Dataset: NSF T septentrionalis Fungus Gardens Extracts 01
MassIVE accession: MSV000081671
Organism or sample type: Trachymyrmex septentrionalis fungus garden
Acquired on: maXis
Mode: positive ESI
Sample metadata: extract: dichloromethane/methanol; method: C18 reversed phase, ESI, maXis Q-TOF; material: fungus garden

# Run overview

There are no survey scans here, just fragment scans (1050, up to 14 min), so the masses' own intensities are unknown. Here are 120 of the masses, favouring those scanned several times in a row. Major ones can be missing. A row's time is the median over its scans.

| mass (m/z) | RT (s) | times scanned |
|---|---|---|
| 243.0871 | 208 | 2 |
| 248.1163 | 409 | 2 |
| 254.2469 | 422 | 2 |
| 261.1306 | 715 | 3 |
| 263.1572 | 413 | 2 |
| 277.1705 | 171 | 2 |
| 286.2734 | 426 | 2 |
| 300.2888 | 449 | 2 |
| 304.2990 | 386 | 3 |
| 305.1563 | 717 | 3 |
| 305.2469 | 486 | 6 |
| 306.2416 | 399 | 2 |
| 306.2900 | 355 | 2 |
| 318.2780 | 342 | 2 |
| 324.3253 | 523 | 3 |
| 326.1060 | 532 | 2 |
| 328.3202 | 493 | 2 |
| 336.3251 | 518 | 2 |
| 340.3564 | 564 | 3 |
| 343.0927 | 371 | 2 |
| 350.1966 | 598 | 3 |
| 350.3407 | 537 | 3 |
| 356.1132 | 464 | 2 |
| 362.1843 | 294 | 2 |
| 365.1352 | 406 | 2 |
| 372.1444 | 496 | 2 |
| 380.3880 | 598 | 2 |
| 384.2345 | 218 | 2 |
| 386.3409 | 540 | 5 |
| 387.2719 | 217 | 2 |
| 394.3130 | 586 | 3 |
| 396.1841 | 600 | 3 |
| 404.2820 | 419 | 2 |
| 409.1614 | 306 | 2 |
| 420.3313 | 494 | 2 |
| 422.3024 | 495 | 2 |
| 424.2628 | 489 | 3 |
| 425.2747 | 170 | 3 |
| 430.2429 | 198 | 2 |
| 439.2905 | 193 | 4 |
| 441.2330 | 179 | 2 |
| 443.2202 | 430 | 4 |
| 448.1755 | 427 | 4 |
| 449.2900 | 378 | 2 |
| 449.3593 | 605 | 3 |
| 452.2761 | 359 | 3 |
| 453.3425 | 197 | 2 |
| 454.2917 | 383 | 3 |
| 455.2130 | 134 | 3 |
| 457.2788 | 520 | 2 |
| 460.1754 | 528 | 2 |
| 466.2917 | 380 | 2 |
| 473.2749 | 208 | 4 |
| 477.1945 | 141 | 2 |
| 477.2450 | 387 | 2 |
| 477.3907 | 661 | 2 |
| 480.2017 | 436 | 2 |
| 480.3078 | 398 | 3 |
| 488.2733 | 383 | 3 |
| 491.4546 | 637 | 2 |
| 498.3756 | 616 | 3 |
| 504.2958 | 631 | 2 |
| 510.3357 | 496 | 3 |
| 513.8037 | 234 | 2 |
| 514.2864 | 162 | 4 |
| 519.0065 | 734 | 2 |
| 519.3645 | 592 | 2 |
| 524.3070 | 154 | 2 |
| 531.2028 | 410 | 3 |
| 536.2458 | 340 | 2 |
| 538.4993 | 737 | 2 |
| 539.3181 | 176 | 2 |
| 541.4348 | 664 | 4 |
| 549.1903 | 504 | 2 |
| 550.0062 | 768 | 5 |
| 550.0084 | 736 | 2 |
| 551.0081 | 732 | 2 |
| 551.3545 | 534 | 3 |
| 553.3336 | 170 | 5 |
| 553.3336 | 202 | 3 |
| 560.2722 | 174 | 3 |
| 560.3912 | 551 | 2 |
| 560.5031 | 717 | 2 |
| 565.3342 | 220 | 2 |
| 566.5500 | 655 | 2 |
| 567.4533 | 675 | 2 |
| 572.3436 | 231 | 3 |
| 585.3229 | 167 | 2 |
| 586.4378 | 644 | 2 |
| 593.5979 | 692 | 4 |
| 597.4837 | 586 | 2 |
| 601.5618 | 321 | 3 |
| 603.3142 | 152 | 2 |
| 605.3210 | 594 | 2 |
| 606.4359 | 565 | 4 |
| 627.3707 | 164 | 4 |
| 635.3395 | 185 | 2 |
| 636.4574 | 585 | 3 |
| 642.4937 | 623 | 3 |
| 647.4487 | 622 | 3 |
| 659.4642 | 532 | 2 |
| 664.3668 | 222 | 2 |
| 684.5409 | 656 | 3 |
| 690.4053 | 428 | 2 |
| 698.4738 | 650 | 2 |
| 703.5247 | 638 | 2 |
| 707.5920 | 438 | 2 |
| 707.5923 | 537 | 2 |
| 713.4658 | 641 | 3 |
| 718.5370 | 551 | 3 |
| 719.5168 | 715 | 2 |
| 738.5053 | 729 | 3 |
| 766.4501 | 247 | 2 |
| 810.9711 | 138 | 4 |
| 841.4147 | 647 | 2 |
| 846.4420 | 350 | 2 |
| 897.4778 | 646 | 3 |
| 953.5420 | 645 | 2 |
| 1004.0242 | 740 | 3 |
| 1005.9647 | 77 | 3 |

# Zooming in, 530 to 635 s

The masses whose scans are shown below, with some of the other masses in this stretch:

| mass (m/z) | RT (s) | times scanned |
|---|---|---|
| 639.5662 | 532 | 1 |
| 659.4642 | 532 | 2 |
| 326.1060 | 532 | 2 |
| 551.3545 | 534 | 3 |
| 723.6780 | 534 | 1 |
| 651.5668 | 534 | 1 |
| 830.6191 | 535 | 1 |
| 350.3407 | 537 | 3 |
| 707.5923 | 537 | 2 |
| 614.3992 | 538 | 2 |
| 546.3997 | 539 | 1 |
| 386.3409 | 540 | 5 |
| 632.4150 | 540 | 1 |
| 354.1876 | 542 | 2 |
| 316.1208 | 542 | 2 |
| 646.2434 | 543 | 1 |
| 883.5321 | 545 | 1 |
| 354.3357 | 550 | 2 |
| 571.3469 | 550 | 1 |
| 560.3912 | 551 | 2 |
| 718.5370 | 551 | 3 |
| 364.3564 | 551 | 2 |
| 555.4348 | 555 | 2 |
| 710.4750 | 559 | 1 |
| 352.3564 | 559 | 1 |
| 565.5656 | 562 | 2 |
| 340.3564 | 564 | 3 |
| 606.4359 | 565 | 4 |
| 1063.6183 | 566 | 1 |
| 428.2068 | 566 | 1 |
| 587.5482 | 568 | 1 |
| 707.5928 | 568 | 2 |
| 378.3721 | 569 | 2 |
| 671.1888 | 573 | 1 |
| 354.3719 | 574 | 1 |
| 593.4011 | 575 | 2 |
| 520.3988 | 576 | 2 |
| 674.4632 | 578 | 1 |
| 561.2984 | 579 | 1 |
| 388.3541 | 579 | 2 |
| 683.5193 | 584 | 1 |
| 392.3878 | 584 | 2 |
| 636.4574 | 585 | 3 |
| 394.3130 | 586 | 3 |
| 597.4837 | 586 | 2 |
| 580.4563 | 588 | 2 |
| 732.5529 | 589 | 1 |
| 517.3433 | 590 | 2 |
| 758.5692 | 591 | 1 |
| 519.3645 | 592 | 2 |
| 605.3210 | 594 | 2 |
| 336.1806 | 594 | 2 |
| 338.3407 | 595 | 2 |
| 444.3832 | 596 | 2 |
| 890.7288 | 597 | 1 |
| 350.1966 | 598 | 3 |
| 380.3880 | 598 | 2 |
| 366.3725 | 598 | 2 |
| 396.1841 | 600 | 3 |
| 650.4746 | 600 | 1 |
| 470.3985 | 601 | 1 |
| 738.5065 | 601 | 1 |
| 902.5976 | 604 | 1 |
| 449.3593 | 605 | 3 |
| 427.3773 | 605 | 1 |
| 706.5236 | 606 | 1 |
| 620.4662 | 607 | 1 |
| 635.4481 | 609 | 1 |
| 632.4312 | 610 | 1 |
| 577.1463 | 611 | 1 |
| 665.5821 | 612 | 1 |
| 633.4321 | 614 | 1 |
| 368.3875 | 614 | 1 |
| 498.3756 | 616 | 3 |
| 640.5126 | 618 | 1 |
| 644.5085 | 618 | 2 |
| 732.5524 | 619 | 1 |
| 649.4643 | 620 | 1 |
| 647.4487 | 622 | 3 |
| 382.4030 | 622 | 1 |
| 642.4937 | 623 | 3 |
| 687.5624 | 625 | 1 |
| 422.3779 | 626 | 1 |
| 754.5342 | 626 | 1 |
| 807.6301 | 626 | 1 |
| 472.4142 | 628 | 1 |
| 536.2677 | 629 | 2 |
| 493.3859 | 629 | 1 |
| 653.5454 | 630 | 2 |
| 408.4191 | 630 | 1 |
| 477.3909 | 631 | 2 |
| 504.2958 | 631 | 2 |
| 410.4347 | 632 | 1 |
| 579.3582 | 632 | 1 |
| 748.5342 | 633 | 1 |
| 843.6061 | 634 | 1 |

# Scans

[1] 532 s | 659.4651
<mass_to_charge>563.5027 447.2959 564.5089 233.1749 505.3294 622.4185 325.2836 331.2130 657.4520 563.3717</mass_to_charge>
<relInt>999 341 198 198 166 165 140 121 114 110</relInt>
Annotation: A weak lead: PA 33:2, C36H67O8P, [M+H]+. (p = 0.57).
Assigned peaks:
- 233.1749 C12H25O4+
- 505.3294 C26H50O7P+
- 563.3717 C29H56O8P+ loss of C7H12
- 563.5027 C36H67O4+ loss of HO4P

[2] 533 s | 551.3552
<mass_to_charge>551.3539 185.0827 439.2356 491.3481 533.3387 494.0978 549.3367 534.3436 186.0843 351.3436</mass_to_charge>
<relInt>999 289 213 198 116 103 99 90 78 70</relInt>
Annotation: Best ion formula, uncertain: C29H52NaO8+. A better scan would help confirm this.

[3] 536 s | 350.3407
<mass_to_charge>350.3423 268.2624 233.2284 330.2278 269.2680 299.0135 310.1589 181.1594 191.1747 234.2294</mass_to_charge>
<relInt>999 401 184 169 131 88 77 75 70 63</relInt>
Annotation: Best ion formula, uncertain: C23H44NO+. A better scan would help confirm this.

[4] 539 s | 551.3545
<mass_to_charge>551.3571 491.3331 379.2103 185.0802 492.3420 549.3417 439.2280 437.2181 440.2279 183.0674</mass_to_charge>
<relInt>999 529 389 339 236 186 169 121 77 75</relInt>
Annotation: C29H52NaO8+; most likely C29H52O8 as [M+Na]+. No structure assigned. (p = 0.95).
Assigned peaks:
- 185.0802 C9H13O4+
- 379.2103 C19H32NaO6+
- 439.2280 C21H36NaO8+
- 491.3331 C27H48NaO6+ loss of C2H4O2
- 551.3571 C29H52NaO8+ precursor

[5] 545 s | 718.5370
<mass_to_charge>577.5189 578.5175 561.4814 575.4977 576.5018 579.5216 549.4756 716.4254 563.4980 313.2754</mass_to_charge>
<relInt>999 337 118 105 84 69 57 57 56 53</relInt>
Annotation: phosphatidylethanolamine; PE 34:1; C39H76NO8P; [M+H]+.
Assigned peaks:
- 577.5189 C37H69O4+

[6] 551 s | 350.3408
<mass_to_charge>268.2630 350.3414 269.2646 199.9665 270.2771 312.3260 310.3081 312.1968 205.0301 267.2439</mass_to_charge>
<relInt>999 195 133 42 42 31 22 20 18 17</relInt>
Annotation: Ion formula C23H44NO+; adduct and structure open. (p = 0.98).
Assigned peaks:
- 268.2630 C17H34NO+ loss of C6H10
- 350.3414 C23H44NO+ precursor

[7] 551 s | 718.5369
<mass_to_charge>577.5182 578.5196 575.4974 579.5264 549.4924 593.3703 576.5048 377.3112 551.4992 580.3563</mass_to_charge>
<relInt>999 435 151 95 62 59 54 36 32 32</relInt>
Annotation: [M+H]+ of PE 34:1, C39H76NO8P (rule-based lipid annotation).
Assigned peaks:
- 577.5182 C37H69O4+

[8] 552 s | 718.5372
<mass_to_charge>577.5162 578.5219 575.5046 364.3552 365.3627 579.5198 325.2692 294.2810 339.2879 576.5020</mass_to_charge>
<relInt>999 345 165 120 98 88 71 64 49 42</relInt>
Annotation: Lipid: PE 34:1 (C39H76NO8P, [M+H]+).
Assigned peaks:
- 339.2879 C21H39O3+
- 575.5046 C37H67O4+
- 577.5162 C37H69O4+

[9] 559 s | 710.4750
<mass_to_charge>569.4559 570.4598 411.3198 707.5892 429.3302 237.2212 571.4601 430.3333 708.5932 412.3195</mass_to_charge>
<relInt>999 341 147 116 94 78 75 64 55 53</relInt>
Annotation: PE 34:5, C39H68NO8P, [M+H]+; phosphatidylethanolamine by its class-specific fragments.
Assigned peaks:
- 237.2212 C16H29O+
- 569.4559 C37H61O4+

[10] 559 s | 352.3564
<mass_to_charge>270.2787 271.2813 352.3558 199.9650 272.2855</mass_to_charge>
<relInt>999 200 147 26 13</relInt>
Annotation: C23H46NO+; most likely C23H45NO as [M+H]+. No structure assigned. (p = 0.91).
Assigned peaks:
- 270.2787 C17H36NO+ loss of C6H10
- 352.3558 C23H46NO+ precursor
Candidates for C23H45NO [M+H]+, with the chance of each:
- N-cyclohexylheptadecanamide, CCCCCCCCCCCCCCCCC(=O)NC1CCCCC1, p=25%
- CCCCCCCCCCCCCCCC(=O)N(C)C1CCCCC1 (in silico), p=4%
- none of these, p=71%

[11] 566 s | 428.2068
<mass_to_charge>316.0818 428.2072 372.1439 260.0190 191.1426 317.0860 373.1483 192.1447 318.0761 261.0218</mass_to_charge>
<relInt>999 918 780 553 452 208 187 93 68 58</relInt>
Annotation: C25H34NOS2+; most likely C25H33NOS2 as [M+H]+. No structure assigned. (p = 0.96). Likely class: Benzothiazoles.
Assigned peaks:
- 191.1426 C13H19O+
- 260.0190 C13H10NOS2+
- 316.0818 C17H18NOS2+
- 372.1439 C21H26NOS2+ loss of C4H8
- 428.2072 C25H34NOS2+ precursor

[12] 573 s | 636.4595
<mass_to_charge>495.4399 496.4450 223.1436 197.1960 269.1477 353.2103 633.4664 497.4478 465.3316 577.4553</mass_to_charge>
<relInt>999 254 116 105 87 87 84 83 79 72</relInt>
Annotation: phosphatidylethanolamine; PE 28:0; C33H66NO8P; [M+H]+.
Assigned peaks:
- 465.3316 C24H50O6P+
- 495.4399 C31H59O4+

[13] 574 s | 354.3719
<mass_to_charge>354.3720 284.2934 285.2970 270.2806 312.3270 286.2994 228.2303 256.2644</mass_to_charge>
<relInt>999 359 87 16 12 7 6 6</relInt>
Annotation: C23H48NO+; most likely C23H47NO as [M+H]+. No structure assigned. (p = 0.98).
Assigned peaks:
- 284.2934 C18H38NO+ loss of C5H10
- 354.3720 C23H48NO+ precursor

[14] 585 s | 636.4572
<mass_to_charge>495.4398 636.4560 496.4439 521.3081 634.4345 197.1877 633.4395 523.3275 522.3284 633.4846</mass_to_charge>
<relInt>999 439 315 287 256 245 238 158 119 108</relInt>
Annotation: phosphatidylethanolamine; PE 28:0; C33H66NO8P; [M+H]+.
Assigned peaks:
- 495.4398 C31H59O4+
- 636.4560 C33H67NO8P+ precursor

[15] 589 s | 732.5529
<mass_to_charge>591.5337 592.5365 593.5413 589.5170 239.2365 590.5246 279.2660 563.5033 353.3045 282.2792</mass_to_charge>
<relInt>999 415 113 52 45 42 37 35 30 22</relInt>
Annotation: Level 3: PE 35:1 | C40H78NO8P | [M+H]+.
Assigned peaks:
- 239.2365 C16H31O+
- 589.5170 C38H69O4+
- 590.5246 C34H73NO4P+
- 591.5337 C38H71O4+

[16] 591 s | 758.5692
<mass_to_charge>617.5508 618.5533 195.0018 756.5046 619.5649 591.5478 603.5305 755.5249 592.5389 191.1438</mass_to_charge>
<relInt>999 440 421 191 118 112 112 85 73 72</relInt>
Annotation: [M+H]+ of PE 37:2, C42H80NO8P (rule-based lipid annotation).
Assigned peaks:
- 191.1438 C13H19O+
- 591.5478 C35H76O4P+
- 617.5508 C40H73O4+
- 619.5649 C40H75O4+

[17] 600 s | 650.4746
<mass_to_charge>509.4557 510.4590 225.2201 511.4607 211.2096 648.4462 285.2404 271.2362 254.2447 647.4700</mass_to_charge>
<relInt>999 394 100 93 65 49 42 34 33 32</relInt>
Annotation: Level 3: PE 29:0 | C34H68NO8P | [M+H]+.
Assigned peaks:
- 225.2201 C15H29O+
- 509.4557 C32H61O4+

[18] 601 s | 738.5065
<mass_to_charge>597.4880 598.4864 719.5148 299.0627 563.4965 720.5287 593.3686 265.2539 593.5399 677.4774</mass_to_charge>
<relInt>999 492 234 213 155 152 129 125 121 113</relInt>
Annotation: PE 36:5, C41H72NO8P, [M+H]+; phosphatidylethanolamine by its class-specific fragments. Sum composition; the individual chains are not resolved.
Assigned peaks:
- 597.4880 C39H65O4+
- 677.4774 C39H68NO6P+•

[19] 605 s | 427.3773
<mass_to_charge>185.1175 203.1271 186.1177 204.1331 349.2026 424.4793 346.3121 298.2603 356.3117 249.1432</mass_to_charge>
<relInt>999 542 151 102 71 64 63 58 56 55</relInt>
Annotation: C26H51O4+; most likely C26H50O4 as [M+H]+. No structure assigned. (p = 0.96). Likely class: Fatty Acyls.
Assigned peaks:
- 185.1175 C10H17O3+
- 203.1271 C10H19O4+
Candidates for C26H50O4 [M+H]+, with the chance of each:
- Dioctyl sebacate, CCCCCCCCOC(=O)CCCCCCCCC(=O)OCCCCCCCC, p=46%
- bis (2ethylhexyl) sebacate, CCCCC(CC)COC(=O)CCCCCCCCC(=O)OCC(CC)CCCC, p=6%
- none of these, p=48%

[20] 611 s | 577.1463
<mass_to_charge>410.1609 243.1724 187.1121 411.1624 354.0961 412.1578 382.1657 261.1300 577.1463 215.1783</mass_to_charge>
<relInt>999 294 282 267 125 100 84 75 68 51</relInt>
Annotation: Ranked ion formulas (unconfirmed): C24H30N2NaO11S+ 0.16.

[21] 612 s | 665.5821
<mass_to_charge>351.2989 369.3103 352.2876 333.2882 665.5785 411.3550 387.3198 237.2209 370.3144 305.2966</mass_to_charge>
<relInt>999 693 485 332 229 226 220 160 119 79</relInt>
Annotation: C40H77N2O5+; most likely C40H76N2O5 as [M+H]+. No structure assigned. (p = 0.96). Likely class: Carboxylic acids and derivatives.
Assigned peaks:
- 237.2209 C16H29O+
- 333.2882 C21H37N2O+
- 351.2989 C21H39N2O2+
- 352.2876 C24H36N2+•
- 369.3103 C21H41N2O3+
- 387.3198 C21H43N2O4+
- 665.5785 C40H77N2O5+ precursor
Candidates for C40H76N2O5 [M+H]+, with the chance of each:
- CCCCCCCCCCCCCC(CC(=O)NC(CCCN)C(=O)O)OC(=O)CCCCCCCCCC1CC1CCCCCC, p=21%
- CCCCCCCCCC=CCCCCCCCC(=O)OC(CCCCCCCC)CCCCCCC(=O)NC(CCCN)C(=O)O, p=18%
- none of these, p=61%

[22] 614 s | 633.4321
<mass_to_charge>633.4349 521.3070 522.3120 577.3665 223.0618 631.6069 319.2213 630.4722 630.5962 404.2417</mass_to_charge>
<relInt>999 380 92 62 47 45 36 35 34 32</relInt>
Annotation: Best ion formula, uncertain: C35H62NaO8+. A better scan would help confirm this. (p = 0.79).
Assigned peaks:
- 521.3070 C27H46NaO8+
- 633.4349 C35H62NaO8+ precursor
Candidates for C35H62O8 [M+Na]+, with the chance of each:
- CCCCCCCC1(CCCCCCC=CC2COC(C)(C)OC2(CC(=O)OC(C)(C)C)C(=O)OC(C)(C)C)OCCO1, p=15%
- CC(C)CCCCC1(CCCCCCC=CC2COC(C)(C)OC2(CC(=O)OC(C)(C)C)C(=O)OC(C)(C)C)OCCO1, p=9%
- none of these, p=76%

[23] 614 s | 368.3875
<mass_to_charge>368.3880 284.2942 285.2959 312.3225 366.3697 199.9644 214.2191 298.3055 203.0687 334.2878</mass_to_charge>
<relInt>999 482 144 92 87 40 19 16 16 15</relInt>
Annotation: C24H50NO+; most likely C24H49NO as [M+H]+. No structure assigned. A better scan would help confirm this. (p = 0.90).
Assigned peaks:
- 284.2942 C18H38NO+ loss of C6H12
- 368.3880 C24H50NO+ precursor

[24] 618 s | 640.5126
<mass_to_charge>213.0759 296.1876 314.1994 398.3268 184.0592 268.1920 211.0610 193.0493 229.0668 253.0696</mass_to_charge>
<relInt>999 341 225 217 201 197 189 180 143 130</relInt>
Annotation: Best ion formula, uncertain: C37H70NO7+. A better scan would help confirm this.

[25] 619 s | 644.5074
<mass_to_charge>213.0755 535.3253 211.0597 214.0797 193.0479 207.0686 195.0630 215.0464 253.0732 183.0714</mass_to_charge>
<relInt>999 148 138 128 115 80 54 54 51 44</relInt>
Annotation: Best ion formula, uncertain: C36H70NO8+. A better scan would help confirm this. (p = 0.69).
Assigned peaks:
- 211.0597 C10H11O5+
- 213.0755 C10H13O5+

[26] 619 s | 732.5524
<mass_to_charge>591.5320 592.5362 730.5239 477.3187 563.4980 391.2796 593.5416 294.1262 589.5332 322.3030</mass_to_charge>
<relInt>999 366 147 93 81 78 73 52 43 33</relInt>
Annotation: phosphatidylethanolamine; PE 35:1; C40H78NO8P; [M+H]+.
Assigned peaks:
- 589.5332 C35H74O4P+
- 591.5320 C38H71O4+

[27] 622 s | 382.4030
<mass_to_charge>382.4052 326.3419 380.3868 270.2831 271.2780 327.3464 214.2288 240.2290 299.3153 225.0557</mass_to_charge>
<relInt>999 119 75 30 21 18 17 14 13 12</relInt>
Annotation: Best ion formula, uncertain: C25H52NO+. A better scan would help confirm this.

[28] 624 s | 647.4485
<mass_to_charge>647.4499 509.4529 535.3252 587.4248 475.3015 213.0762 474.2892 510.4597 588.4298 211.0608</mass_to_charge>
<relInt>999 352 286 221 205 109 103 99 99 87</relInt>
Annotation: C36H64NaO8+; most likely C36H64O8 as [M+Na]+. No structure assigned. (p = 0.83).
Assigned peaks:
- 211.0608 C10H11O5+
- 213.0762 C10H13O5+
- 475.3015 C26H44NaO6+
- 535.3252 C28H48NaO8+
- 587.4248 C34H60NaO6+ loss of C2H4O2
- 647.4499 C36H64NaO8+ precursor

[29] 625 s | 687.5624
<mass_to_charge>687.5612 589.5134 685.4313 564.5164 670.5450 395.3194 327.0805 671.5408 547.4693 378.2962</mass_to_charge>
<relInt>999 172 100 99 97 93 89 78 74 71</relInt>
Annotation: Best ion formula, uncertain: C40H76N2NaO5+. Another ion of the same compound would help confirm this.

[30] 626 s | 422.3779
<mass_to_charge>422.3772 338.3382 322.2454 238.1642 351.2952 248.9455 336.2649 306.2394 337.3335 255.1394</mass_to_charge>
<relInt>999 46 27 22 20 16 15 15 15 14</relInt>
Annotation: Best ion formula, uncertain: C30H48N+. A better scan would help confirm this.

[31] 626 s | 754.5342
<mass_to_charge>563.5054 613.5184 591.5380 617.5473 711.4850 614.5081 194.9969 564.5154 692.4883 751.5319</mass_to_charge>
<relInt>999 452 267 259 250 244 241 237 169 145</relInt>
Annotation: Probably PE 35:1, C40H78NO8P, as [M+Na]+. (p = 0.74).
Assigned peaks:
- 564.5154 C39H66NO+
- 617.5473 C38H74NaO4+

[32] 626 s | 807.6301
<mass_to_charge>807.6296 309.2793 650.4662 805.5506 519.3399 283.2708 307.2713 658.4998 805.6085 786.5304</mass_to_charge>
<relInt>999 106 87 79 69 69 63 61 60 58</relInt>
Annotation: Best ion formula, uncertain: C46H88NaO9+. Another ion of the same compound would help confirm this.

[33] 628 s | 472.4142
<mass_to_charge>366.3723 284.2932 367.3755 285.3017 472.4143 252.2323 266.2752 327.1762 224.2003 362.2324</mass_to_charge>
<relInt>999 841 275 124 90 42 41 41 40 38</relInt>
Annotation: Ranked ion formulas (unconfirmed): C31H54NO2+ 0.88. Top candidate: [M+H]+ of C31H53NO2. If C31H54NO2+: fragments: 366.3723 C24H48NO+, 284.2932 C18H38NO+, 252.2323 C16H30NO+.

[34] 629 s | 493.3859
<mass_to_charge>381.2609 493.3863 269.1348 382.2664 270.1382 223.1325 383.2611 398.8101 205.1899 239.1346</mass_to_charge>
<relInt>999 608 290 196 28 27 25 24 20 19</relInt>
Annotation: Not annotated.

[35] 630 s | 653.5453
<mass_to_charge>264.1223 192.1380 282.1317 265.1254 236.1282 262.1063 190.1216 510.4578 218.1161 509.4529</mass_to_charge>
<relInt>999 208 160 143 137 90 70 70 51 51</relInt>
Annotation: Best ion formula, uncertain: C38H73N2O6+. Another ion of the same compound would help confirm this. (p = 0.68).
Assigned peaks:
- 190.1216 C12H16NO+
- 192.1380 C12H18NO+
- 236.1282 C13H18NO3+
- 262.1063 C14H16NO4+
- 264.1223 C14H18NO4+

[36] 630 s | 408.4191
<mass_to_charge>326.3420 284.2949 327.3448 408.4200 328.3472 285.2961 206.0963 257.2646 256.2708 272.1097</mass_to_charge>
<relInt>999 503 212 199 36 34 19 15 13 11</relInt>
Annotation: C27H54NO+; most likely C27H53NO as [M+H]+. No structure assigned. (p = 0.96).
Assigned peaks:
- 284.2949 C18H38NO+
- 326.3420 C21H44NO+ loss of C6H10
- 408.4200 C27H54NO+ precursor

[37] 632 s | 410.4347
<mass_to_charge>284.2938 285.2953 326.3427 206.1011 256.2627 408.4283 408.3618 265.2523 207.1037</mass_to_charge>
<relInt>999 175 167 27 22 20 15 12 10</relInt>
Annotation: C27H56NO+; most likely C27H55NO as [M+H]+. No structure assigned. (p = 0.97).
Assigned peaks:
- 284.2938 C18H38NO+
- 326.3427 C21H44NO+ loss of C6H12
Candidates for C27H55NO [M+H]+, with the chance of each:
- N-nonyloctadecanamide, CCCCCCCCCCCCCCCCCC(=O)NCCCCCCCCC, p=14%
- N-(7-methyloctyl)octadecanamide, CCCCCCCCCCCCCCCCCC(=O)NCCCCCCC(C)C, p=4%
- none of these, p=82%

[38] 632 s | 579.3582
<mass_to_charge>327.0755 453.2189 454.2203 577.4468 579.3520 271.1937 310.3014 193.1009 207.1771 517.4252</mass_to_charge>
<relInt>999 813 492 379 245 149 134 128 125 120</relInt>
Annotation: Best ion formula, uncertain: C36H52O4P+.

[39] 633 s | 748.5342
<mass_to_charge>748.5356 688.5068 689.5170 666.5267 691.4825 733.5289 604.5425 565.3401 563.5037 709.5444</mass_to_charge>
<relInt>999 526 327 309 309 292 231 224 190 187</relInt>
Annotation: Best ion formula, uncertain: C41H75NNaO9+. Another ion of the same compound would help confirm this.

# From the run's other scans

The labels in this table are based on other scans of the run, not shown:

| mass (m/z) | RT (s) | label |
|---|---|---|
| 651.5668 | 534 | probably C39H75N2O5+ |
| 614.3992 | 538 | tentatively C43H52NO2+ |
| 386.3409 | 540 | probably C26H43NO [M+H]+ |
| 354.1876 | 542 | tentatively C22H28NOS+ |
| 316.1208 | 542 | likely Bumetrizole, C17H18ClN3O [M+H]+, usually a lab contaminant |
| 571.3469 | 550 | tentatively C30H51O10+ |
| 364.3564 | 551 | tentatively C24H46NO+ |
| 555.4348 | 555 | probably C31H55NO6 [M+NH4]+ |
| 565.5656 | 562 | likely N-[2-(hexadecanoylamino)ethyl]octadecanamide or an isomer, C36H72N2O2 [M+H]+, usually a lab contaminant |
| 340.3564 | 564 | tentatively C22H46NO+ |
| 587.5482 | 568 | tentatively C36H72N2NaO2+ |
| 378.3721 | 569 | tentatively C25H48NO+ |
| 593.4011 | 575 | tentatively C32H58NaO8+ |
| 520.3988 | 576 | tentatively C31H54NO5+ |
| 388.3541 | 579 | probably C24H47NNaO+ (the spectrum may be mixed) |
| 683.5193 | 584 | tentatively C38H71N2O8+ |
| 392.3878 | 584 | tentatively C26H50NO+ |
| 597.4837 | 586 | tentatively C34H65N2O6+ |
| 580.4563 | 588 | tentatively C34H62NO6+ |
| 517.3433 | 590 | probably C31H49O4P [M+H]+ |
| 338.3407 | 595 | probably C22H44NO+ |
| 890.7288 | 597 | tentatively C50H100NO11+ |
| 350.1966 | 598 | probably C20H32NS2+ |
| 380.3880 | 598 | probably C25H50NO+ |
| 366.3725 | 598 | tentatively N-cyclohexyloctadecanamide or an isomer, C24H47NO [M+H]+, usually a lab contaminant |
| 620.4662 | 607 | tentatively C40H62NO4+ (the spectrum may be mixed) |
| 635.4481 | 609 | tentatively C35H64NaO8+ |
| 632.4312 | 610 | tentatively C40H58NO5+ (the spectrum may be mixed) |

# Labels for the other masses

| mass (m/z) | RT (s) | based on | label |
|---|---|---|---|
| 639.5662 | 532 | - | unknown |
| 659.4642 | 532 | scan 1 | tentatively PA 33:2, C36H67O8P [M+H]+ |
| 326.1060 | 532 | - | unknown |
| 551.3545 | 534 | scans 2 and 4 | probably C29H52O8 [M+Na]+ |
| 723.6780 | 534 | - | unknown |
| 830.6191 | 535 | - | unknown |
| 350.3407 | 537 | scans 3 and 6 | tentatively C23H44NO+ |
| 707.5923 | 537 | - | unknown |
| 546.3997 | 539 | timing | probably [M+NH4]+ of the molecule that gives 551.3545 (C29H52O8) |
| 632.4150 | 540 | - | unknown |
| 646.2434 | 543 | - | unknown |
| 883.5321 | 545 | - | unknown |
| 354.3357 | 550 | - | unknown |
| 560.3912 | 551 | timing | probably [M+Na]+ of the molecule that gives 555.4348 (C31H55NO6) |
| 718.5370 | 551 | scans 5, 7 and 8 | PE 34:1, C39H76NO8P [M+H]+ |
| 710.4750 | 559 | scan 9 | PE 34:5, C39H68NO8P [M+H]+ |
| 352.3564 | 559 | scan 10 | probably C23H45NO [M+H]+ |
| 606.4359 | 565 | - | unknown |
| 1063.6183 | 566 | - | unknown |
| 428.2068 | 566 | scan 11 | probably C25H33NOS2 [M+H]+ |
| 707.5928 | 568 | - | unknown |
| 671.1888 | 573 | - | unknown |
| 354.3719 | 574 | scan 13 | probably C23H47NO [M+H]+ |
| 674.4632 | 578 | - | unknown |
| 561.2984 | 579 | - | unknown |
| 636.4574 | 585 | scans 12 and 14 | PE 28:0, C33H66NO8P [M+H]+ |
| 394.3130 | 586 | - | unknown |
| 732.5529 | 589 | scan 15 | PE 35:1, C40H78NO8P [M+H]+ |
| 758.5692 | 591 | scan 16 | PE 37:2, C42H80NO8P [M+H]+ |
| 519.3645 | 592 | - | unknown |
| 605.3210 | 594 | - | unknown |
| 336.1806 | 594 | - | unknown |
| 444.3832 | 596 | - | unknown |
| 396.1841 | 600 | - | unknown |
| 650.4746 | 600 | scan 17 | PE 29:0, C34H68NO8P [M+H]+ |
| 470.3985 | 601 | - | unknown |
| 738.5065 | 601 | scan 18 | PE 36:5, C41H72NO8P [M+H]+ |
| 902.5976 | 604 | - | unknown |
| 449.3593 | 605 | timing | probably [M+Na]+ of the molecule that gives 427.3773 (C26H50O4) |
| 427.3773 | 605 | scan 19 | probably C26H50O4 [M+H]+ |
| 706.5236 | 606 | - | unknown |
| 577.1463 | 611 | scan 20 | unknown |
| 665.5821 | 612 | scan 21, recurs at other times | probably C40H76N2O5 [M+H]+ (perhaps background, or a peak's tail) |
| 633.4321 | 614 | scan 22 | tentatively C35H62NaO8+ |
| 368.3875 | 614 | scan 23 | probably C24H49NO [M+H]+ |
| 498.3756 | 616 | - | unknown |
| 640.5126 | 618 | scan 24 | tentatively C37H70NO7+ |
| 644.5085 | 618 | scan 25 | tentatively C36H70NO8+ |
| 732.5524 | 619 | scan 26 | PE 35:1, C40H78NO8P [M+H]+ |
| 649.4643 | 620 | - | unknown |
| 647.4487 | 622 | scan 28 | probably C36H64O8 [M+Na]+ |
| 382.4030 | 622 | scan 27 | tentatively C25H52NO+ |
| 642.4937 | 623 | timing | probably [M+NH4]+ of the molecule that gives 647.4487 (C36H64O8) |
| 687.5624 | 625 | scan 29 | tentatively C40H76N2NaO5+ |
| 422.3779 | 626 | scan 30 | tentatively C30H48N+ |
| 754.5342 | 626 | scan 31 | likely PE 35:1, C40H78NO8P [M+Na]+ |
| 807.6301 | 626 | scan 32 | tentatively C46H88NaO9+ |
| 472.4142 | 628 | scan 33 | unknown |
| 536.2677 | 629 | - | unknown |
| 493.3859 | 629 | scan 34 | unknown |
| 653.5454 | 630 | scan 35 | tentatively C38H73N2O6+ |
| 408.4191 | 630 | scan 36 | probably C27H53NO [M+H]+ |
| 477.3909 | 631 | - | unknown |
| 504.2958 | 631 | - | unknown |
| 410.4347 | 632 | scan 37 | probably C27H55NO [M+H]+ |
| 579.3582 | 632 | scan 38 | tentatively C36H52O4P+ |
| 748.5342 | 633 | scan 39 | tentatively C41H75NNaO9+ |
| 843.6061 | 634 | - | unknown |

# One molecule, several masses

- At 534 s, 2 masses probably come from one molecule, C29H52O8: 551.3545 [M+Na]+ and 546.3997 [M+NH4]+.
- At 555 s, 2 masses probably come from one molecule, C31H55NO6: 555.4348 [M+NH4]+ and 560.3912 [M+Na]+.
- At 605 s, 2 masses probably come from one molecule, C26H50O4: 427.3773 [M+H]+ and 449.3593 [M+Na]+.
- At 622 s, 2 masses probably come from one molecule, C36H64O8: 647.4487 [M+Na]+ and 642.4937 [M+NH4]+.